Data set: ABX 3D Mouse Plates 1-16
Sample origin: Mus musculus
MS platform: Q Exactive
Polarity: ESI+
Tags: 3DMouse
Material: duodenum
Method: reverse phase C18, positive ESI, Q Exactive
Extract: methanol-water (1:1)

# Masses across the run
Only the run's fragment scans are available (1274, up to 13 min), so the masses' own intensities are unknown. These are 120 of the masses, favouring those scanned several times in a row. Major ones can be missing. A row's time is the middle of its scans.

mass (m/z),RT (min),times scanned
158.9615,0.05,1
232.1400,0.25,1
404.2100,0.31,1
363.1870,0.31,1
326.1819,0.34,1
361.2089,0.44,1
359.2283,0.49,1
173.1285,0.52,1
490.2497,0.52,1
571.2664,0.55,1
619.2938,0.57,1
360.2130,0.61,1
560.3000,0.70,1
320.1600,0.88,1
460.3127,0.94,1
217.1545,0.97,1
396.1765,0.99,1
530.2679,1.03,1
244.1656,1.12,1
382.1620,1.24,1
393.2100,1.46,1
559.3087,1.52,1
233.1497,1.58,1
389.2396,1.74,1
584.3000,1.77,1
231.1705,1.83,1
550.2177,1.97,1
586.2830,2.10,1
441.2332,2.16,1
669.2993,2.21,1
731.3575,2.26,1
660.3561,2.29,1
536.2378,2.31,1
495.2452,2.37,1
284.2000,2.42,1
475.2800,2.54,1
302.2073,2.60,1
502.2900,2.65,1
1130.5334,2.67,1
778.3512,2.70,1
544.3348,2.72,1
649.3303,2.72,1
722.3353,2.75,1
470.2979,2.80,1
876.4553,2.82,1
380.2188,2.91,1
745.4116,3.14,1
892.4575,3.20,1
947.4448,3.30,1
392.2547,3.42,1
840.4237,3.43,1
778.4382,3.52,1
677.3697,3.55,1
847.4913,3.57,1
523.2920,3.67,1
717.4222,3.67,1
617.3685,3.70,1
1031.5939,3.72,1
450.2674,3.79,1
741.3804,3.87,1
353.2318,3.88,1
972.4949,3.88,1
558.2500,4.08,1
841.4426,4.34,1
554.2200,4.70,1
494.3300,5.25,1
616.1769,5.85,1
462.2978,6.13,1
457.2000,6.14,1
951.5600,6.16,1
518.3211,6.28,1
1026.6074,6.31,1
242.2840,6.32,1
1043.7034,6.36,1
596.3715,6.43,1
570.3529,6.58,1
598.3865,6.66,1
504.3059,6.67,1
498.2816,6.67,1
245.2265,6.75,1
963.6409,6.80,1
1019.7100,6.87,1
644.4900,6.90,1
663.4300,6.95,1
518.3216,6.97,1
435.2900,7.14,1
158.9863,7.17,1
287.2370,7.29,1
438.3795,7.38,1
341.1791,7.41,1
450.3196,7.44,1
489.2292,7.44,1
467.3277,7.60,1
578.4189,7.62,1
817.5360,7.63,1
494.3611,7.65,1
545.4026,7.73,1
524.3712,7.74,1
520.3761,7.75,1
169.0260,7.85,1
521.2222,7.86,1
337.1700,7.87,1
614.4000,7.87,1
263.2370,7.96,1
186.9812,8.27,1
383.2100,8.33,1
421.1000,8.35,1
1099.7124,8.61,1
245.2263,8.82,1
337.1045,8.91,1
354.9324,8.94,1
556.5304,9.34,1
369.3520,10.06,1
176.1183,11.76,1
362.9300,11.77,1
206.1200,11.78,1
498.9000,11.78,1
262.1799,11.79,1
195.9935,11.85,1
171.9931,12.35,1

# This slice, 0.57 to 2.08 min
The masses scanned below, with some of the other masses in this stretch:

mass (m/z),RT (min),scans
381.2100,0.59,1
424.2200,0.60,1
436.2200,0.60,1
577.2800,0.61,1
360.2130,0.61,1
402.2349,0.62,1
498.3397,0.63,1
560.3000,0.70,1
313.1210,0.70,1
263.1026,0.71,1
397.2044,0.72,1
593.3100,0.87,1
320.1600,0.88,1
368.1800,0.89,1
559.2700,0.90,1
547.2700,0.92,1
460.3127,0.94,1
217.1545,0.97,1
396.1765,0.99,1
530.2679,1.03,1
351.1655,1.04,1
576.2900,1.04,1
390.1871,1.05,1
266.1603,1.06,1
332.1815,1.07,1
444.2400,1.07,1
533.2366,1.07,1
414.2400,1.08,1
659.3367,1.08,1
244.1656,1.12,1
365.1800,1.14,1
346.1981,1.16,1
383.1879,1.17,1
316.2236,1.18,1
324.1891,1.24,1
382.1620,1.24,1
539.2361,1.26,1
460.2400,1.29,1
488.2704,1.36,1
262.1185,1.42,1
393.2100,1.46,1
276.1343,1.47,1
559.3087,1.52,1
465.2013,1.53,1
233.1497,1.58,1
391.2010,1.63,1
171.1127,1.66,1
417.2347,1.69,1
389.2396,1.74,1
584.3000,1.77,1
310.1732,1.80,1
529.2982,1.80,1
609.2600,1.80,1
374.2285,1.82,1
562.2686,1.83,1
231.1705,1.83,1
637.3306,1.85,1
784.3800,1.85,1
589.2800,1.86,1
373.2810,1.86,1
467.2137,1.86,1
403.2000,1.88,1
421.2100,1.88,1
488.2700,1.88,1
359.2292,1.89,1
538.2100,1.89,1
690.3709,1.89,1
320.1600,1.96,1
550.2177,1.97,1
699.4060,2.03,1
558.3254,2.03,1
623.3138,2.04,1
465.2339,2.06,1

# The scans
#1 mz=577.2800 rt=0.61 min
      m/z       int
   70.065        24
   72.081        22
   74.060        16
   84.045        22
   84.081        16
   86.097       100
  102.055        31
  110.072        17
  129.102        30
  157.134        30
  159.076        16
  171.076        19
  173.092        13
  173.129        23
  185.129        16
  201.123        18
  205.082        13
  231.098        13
Low-mass fragments fit 173.129 C8H17N2O2+, 157.134 C8H17N2O+, 102.055 C4H8NO2+, 86.097 C5H12N+, 70.065 C4H8N+. Possible markers: 86.097 (leucine or isoleucine immonium), 70.065 (proline immonium).

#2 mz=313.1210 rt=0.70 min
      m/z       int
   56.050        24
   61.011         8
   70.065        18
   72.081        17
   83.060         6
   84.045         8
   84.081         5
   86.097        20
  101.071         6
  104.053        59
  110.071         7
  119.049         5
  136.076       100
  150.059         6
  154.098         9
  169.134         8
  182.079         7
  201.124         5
Fragments: 136.076 C8H10NO+, 104.053 C4H10NS+. Likely formula C14H20N2O4S ([M+H]+, ion C14H21N2O4S+). Confidence 0.90. Likely class: Carboxylic acids and derivatives.
Candidates for C14H20N2O4S [M+H]+, with the chance of each:
  Methionyl-tyrosine, CSCCC(N)C(=O)NC(Cc1ccc(O)cc1)C(=O)O: 0.49
  Tyr-Met, CSCCC(NC(=O)C(N)Cc1ccc(O)cc1)C(=O)O: 0.04
  something else: 0.47

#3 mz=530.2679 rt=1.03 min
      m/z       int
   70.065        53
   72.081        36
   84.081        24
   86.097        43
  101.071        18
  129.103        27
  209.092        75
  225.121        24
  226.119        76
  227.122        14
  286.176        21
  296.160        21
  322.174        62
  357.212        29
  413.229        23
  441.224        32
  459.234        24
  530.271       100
Assigned product ions: 226.119 C10H16N3O3+, 209.092 C10H13N2O3+, 86.097 C5H12N+, 70.065 C4H8N+. Likely formula C23H37N7O6 ([M+Na]+, ion C23H37N7NaO6+). Confidence 0.79.
Candidates for C23H37N7O6 [M+Na]+, with the chance of each:
  CC(C)CC(NC(=O)C(C)N)C(=O)N1CCCC1C(=O)NC(Cc1c[nH]cn1)C(=O)NC(C)C(=O)O: 0.07
  CCC(C)C(N)C(=O)NC(C)C(=O)N1CCCC1C(=O)NC(Cc1cnc[nH]1)C(=O)NC(C)C(=O)O (in silico): 0.04
  CCC(C)C(NC(=O)C1CCCN1C(=O)C(C)NC(=O)C(N)Cc1cnc[nH]1)C(=O)NC(C)C(=O)O (in silico): 0.03
  something else: 0.86

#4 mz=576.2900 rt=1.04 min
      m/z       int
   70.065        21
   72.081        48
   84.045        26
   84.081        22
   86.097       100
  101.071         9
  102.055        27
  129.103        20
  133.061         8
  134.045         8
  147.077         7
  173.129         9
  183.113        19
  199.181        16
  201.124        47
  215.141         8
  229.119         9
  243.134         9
Assigned product ions: 201.124 C9H17N2O3+, 102.055 C4H8NO2+, 86.097 C5H12N+, 72.081 C4H10N+. Likely formula C24H41N5O11 ([M+H]+, ion C24H42N5O11+). Confidence 0.74.

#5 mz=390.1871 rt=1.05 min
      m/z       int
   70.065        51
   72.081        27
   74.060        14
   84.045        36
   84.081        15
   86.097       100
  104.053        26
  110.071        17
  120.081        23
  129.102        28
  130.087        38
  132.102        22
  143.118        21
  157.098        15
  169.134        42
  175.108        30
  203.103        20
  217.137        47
[M+H]+ of C16H27N3O8; a weak lead is Glu-Glu-Leu, CC(C)CC(NC(=O)C(CCC(=O)O)NC(=O)C(N)CCC(=O)O)C(=O)O or something close to it. Confidence 0.51. Likely class: Polypeptides. This scan alone may not settle the call.
Candidates for C16H27N3O8 [M+H]+, with the chance of each:
  Glu-Glu-Leu, CC(C)CC(NC(=O)C(CCC(=O)O)NC(=O)C(N)CCC(=O)O)C(=O)O: 0.31
  Glu-Glu-Ile, CCC(C)C(NC(=O)C(CCC(=O)O)NC(=O)C(N)CCC(=O)O)C(=O)O: 0.09
  something else: 0.60

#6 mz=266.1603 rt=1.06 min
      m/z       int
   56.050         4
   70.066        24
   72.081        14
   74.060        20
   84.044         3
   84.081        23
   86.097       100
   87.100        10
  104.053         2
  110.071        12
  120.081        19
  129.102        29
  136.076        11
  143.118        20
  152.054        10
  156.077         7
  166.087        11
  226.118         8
Losses from the precursor: C6H12O6 to 86.097. Low-mass fragments fit 143.118 C7H15N2O+, 86.097 C5H12N+, 84.081 C5H10N+, 74.060 C3H8NO+, 70.066 C4H8N+. Possible markers: 86.097 (leucine or isoleucine immonium), 84.081 (lysine or pipecolate immonium), 70.066 (proline immonium). Ranked ion formulas (unconfirmed): C11H24NO6+, score 0.13.

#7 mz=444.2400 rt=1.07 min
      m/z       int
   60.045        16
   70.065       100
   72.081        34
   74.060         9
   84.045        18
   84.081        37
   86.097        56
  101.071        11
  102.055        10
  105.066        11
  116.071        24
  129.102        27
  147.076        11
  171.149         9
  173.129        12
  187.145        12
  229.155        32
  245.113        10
Low-mass fragments fit 116.071 C5H10NO2+, 86.097 C5H12N+, 84.081 C5H10N+, 72.081 C4H10N+, 70.065 C4H8N+. Possible markers: 86.097 (leucine or isoleucine immonium), 84.081 (lysine or pipecolate immonium), 70.065 (proline immonium).

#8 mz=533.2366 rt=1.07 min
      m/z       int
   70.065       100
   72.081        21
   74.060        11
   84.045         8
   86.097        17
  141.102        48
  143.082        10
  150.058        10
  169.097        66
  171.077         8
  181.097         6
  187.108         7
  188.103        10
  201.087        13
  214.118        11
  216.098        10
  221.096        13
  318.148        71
Fragments: 318.148 C13H24N3O4S+, 169.097 C8H13N2O2+, 70.065 C4H8N+. Likely formula C21H36N6O8S ([M+H]+, ion C21H37N6O8S+). Confidence 0.76.
Candidates for C21H36N6O8S [M+H]+, with the chance of each:
  CSCCC(NC(=O)C(C)NC(=O)C1CCCN1C(=O)C(NC(=O)C(N)CC(N)=O)C(C)O)C(=O)O (in silico): 0.11
  something else: 0.89

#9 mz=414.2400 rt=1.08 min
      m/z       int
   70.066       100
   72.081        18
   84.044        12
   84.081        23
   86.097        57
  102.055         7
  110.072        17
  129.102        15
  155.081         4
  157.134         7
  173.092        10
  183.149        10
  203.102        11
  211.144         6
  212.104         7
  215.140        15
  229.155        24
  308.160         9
Low-mass fragments fit 110.072 C5H8N3+, 86.097 C5H12N+, 84.081 C5H10N+, 72.081 C4H10N+, 70.066 C4H8N+. Possible markers: 110.072 (histidine immonium), 86.097 (leucine or isoleucine immonium), 84.081 (lysine or pipecolate immonium). Ranked ion formulas (unconfirmed): C23H32N3O4+, score 0.11.

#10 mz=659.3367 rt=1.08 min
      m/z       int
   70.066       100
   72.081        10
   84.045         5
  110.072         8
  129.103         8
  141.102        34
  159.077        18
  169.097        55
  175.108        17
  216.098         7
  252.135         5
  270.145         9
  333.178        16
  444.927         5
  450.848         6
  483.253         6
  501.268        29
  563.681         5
Fragments: 169.097 C8H13N2O2+, 141.102 C7H13N2O+, 70.066 C4H8N+. Likely formula C27H46N8O11 ([M+H]+, ion C27H47N8O11+). Confidence 0.81. Likely class: Polypeptides.

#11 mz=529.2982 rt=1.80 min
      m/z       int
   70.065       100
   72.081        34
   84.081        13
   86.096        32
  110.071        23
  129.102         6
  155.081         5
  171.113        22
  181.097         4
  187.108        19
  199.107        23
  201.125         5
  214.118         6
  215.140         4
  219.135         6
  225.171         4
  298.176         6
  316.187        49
Fragments: 316.187 C14H26N3O5+, 199.107 C9H15N2O3+, 110.071 C5H8N3+, 86.096 C5H12N+, 72.081 C4H10N+, 70.065 C4H8N+. Tentative composition C23H41N6O8+. Confidence 0.72.

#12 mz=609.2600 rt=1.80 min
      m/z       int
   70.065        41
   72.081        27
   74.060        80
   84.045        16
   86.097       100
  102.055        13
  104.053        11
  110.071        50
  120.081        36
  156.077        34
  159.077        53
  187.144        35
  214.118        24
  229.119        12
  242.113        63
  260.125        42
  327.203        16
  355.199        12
Low-mass fragments fit 120.081 C8H10N+, 110.071 C5H8N3+, 86.097 C5H12N+, 74.060 C3H8NO+, 70.065 C4H8N+. Possible markers: 120.081 (phenylalanine immonium), 110.071 (histidine immonium), 86.097 (leucine or isoleucine immonium). Ranked ion formulas (unconfirmed): C24H41N4O14+, score 0.13.

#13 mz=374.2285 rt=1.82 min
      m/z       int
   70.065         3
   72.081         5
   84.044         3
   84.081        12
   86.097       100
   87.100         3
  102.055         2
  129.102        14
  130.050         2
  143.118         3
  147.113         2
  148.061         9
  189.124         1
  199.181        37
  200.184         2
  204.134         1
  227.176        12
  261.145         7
Assigned ions: 199.181 C11H23N2O+, 86.097 C5H12N+. [M+H]+ of C17H31N3O6; a weak lead is Ile-Ile-Glu, CCC(C)C(N)C(=O)NC(C(=O)NC(CCC(=O)O)C(=O)O)C(C)CC or something close to it. Confidence 0.51.
Candidates for C17H31N3O6 [M+H]+, with the chance of each:
  Ile-Ile-Glu, CCC(C)C(N)C(=O)NC(C(=O)NC(CCC(=O)O)C(=O)O)C(C)CC: 0.17
  Leu-Leu-Glu, CC(C)CC(N)C(=O)NC(CC(C)C)C(=O)NC(CCC(=O)O)C(=O)O: 0.10
  Ile-Leu-Glu, CCC(C)C(N)C(=O)NC(CC(C)C)C(=O)NC(CCC(=O)O)C(=O)O: 0.07
  Leu-Ile-Glu, CCC(C)C(NC(=O)C(N)CC(C)C)C(=O)NC(CCC(=O)O)C(=O)O: 0.05
  something else: 0.61

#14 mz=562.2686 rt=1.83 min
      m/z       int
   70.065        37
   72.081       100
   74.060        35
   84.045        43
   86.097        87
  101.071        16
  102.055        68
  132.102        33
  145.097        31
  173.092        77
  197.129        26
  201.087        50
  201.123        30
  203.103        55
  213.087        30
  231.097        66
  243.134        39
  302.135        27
Fragment formulas: 86.097 C5H12N+, 72.081 C4H10N+. Likely formula C23H39N5O11 ([M+H]+, ion C23H40N5O11+). Confidence 0.78.

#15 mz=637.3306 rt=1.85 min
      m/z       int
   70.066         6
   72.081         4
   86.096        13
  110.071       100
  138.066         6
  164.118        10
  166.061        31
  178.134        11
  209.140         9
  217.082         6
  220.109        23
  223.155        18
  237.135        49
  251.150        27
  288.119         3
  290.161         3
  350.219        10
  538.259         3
Tentative composition C28H45N8O9+. Another ion of the same compound would help confirm this. Confidence 0.63.

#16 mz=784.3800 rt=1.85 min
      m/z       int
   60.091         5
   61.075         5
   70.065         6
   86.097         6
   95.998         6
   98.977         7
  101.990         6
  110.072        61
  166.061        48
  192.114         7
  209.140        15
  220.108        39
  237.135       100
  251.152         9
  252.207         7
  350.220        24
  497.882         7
Fragments: 237.135 C11H17N4O2+, 110.072 C5H8N3+. Tentative composition C33H54N9O13+. Confidence 0.58.

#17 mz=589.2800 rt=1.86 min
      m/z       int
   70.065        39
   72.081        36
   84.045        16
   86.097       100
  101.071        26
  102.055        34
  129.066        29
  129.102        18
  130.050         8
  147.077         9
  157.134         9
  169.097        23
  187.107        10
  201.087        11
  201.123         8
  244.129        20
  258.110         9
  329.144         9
Likely formula C24H40N6O11 ([M+H]+, ion C24H41N6O11+). This scan alone may not settle the call. Confidence 0.78.

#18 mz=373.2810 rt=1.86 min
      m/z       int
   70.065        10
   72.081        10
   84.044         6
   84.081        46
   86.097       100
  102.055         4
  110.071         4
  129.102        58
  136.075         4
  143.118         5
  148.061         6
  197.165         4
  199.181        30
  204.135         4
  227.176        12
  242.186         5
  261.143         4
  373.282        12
Assigned ions: 86.097 C5H12N+, 84.081 C5H10N+. Likely formula C18H36N4O4 ([M+H]+, ion C18H37N4O4+). Confidence 0.98. Likely class: Polypeptides.
Candidates for C18H36N4O4 [M+H]+, with the chance of each:
  Lys-Leu-Leu, CC(C)CC(NC(=O)C(CC(C)C)NC(=O)C(N)CCCCN)C(=O)O: 0.08
  Lys-Leu-Ile, CCC(C)C(NC(=O)C(CC(C)C)NC(=O)C(N)CCCCN)C(=O)O: 0.04
  Lys-Ile-Leu, CCC(C)C(NC(=O)C(N)CCCCN)C(=O)NC(CC(C)C)C(=O)O: 0.04
  Lys-Ile-Ile, CCC(C)C(NC(=O)C(NC(=O)C(N)CCCCN)C(C)CC)C(=O)O: 0.04
  something else: 0.80

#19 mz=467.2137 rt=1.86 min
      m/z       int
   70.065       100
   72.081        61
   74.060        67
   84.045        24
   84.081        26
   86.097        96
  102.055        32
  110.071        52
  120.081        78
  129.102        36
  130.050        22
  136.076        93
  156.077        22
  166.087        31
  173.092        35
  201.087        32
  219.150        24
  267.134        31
Fragments: 136.076 C8H10NO+, 86.097 C5H12N+, 70.065 C4H8N+. Tentative composition C21H31N4O8+. Confidence 0.66.

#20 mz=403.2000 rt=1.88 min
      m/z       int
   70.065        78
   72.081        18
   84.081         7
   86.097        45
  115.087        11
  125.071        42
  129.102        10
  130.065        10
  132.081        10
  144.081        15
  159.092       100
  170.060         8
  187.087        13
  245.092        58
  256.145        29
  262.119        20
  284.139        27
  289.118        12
Tentative composition C17H31N4O5S+. Another ion of the same compound would help confirm this. Confidence 0.56.

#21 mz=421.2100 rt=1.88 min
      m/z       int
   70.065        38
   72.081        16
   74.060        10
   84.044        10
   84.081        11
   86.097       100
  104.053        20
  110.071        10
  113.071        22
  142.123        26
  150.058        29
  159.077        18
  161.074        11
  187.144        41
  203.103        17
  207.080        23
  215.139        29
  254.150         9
Peaks explained: 187.144 C9H19N2O2+, 86.097 C5H12N+. Likely formula C17H32N4O6S ([M+H]+, ion C17H33N4O6S+). Confidence 0.71.

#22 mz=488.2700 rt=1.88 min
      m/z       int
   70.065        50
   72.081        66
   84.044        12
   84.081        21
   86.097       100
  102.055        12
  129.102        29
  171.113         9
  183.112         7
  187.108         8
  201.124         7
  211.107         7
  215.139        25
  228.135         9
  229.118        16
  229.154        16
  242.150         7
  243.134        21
Fragments: 215.139 C10H19N2O3+, 86.097 C5H12N+, 72.081 C4H10N+, 70.065 C4H8N+. Tentative composition C21H38N5O8+. Confidence 0.68.

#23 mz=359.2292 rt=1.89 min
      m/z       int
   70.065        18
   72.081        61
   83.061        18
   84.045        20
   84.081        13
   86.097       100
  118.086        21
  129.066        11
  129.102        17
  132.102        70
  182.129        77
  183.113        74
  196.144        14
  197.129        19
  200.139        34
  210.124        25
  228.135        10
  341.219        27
Losses from the precursor: H2O to 341.219. Fragments: 183.113 C9H15N2O2+, 182.129 C9H16N3O+, 132.102 C6H14NO2+, 86.097 C5H12N+. [M+H]+ of C16H30N4O5; a weak lead is Gln-Val-Leu, CC(C)CC(NC(=O)C(NC(=O)C(N)CCC(N)=O)C(C)C)C(=O)O or something close to it. Confidence 0.52.
Candidates for C16H30N4O5 [M+H]+, with the chance of each:
  Gln-Val-Leu, CC(C)CC(NC(=O)C(NC(=O)C(N)CCC(N)=O)C(C)C)C(=O)O: 0.33
  Gln-Val-Ile, CCC(C)C(NC(=O)C(NC(=O)C(N)CCC(N)=O)C(C)C)C(=O)O: 0.12
  something else: 0.55

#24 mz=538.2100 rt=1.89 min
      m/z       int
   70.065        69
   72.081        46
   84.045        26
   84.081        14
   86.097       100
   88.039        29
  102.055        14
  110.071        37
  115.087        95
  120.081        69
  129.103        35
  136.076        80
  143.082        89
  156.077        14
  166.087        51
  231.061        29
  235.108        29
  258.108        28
Low-mass fragments fit 143.082 C6H11N2O2+, 136.076 C8H10NO+, 120.081 C8H10N+, 115.087 C5H11N2O+, 86.097 C5H12N+. Possible markers: 136.076 (tyrosine immonium), 120.081 (phenylalanine immonium), 86.097 (leucine or isoleucine immonium).

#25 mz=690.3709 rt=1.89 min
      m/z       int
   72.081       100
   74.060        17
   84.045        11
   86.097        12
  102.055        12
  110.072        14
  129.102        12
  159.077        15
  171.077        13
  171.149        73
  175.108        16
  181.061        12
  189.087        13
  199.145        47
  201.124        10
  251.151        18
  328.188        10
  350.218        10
Low-mass fragments fit 171.149 C9H19N2O+, 159.077 C6H11N2O3+, 110.072 C5H8N3+, 74.060 C3H8NO+, 72.081 C4H10N+.

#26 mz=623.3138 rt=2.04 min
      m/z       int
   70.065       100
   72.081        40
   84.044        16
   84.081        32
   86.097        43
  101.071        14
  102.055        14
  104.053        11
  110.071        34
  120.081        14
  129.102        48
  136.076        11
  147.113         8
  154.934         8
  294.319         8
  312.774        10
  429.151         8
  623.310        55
Low-mass fragments fit 110.071 C5H8N3+, 86.097 C5H12N+, 84.081 C5H10N+, 72.081 C4H10N+, 70.065 C4H8N+. Possible markers: 110.071 (histidine immonium), 86.097 (leucine or isoleucine immonium), 84.081 (lysine or pipecolate immonium).

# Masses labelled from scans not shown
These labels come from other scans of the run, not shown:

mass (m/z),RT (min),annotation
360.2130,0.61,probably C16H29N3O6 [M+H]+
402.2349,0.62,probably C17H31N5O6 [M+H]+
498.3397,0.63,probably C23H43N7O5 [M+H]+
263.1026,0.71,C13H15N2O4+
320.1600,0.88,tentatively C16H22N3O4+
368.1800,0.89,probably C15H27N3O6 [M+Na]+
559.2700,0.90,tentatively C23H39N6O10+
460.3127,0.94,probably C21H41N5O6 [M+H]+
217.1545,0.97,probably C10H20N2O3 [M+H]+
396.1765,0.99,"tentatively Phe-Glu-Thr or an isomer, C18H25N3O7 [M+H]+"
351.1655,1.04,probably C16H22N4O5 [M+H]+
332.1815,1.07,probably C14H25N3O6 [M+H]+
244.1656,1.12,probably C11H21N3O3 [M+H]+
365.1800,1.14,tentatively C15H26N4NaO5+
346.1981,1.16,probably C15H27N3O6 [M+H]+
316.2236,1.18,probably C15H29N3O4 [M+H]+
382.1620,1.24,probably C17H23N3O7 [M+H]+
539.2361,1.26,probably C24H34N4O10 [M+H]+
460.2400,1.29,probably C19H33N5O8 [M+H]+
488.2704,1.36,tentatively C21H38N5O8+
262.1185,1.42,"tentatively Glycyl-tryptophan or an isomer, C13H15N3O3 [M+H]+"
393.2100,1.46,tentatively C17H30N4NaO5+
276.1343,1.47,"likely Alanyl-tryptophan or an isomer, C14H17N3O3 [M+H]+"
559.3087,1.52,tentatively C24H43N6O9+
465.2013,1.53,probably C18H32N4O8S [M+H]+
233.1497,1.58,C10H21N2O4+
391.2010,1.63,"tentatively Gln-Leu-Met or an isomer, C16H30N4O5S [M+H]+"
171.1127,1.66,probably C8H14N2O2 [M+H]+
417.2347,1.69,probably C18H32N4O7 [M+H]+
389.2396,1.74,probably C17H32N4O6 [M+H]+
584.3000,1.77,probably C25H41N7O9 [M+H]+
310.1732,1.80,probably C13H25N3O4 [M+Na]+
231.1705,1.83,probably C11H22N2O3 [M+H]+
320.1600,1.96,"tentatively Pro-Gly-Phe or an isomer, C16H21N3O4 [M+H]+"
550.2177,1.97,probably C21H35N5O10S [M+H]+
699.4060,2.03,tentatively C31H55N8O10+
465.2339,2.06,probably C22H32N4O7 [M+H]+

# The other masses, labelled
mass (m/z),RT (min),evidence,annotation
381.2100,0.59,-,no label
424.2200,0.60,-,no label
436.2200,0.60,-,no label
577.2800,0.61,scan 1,no label
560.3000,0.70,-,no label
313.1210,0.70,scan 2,probably C14H20N2O4S [M+H]+
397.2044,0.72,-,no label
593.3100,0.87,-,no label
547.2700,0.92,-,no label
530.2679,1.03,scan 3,probably C23H37N7O6 [M+Na]+
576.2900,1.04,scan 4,probably C24H41N5O11 [M+H]+
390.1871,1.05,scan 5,"tentatively Glu-Glu-Leu or an isomer, C16H27N3O8 [M+H]+"
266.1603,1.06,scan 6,no label
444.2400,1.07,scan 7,no label
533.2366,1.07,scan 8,probably C21H36N6O8S [M+H]+
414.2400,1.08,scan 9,no label
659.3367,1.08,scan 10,probably C27H46N8O11 [M+H]+
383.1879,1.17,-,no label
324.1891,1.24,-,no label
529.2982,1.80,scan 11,tentatively C23H41N6O8+
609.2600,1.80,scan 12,no label
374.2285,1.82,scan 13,"tentatively Ile-Ile-Glu or an isomer, C17H31N3O6 [M+H]+"
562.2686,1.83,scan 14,probably C23H39N5O11 [M+H]+
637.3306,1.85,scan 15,tentatively C28H45N8O9+
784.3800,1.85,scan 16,tentatively C33H54N9O13+
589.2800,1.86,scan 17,probably C24H40N6O11 [M+H]+
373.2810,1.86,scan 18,probably C18H36N4O4 [M+H]+
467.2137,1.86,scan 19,tentatively C21H31N4O8+
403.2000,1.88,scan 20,tentatively C17H31N4O5S+
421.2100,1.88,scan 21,probably C17H32N4O6S [M+H]+
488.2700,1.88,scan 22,tentatively C21H38N5O8+
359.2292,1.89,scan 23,"tentatively Gln-Val-Leu or an isomer, C16H30N4O5 [M+H]+"
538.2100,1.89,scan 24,no label
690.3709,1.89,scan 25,no label
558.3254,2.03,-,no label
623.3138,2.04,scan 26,no label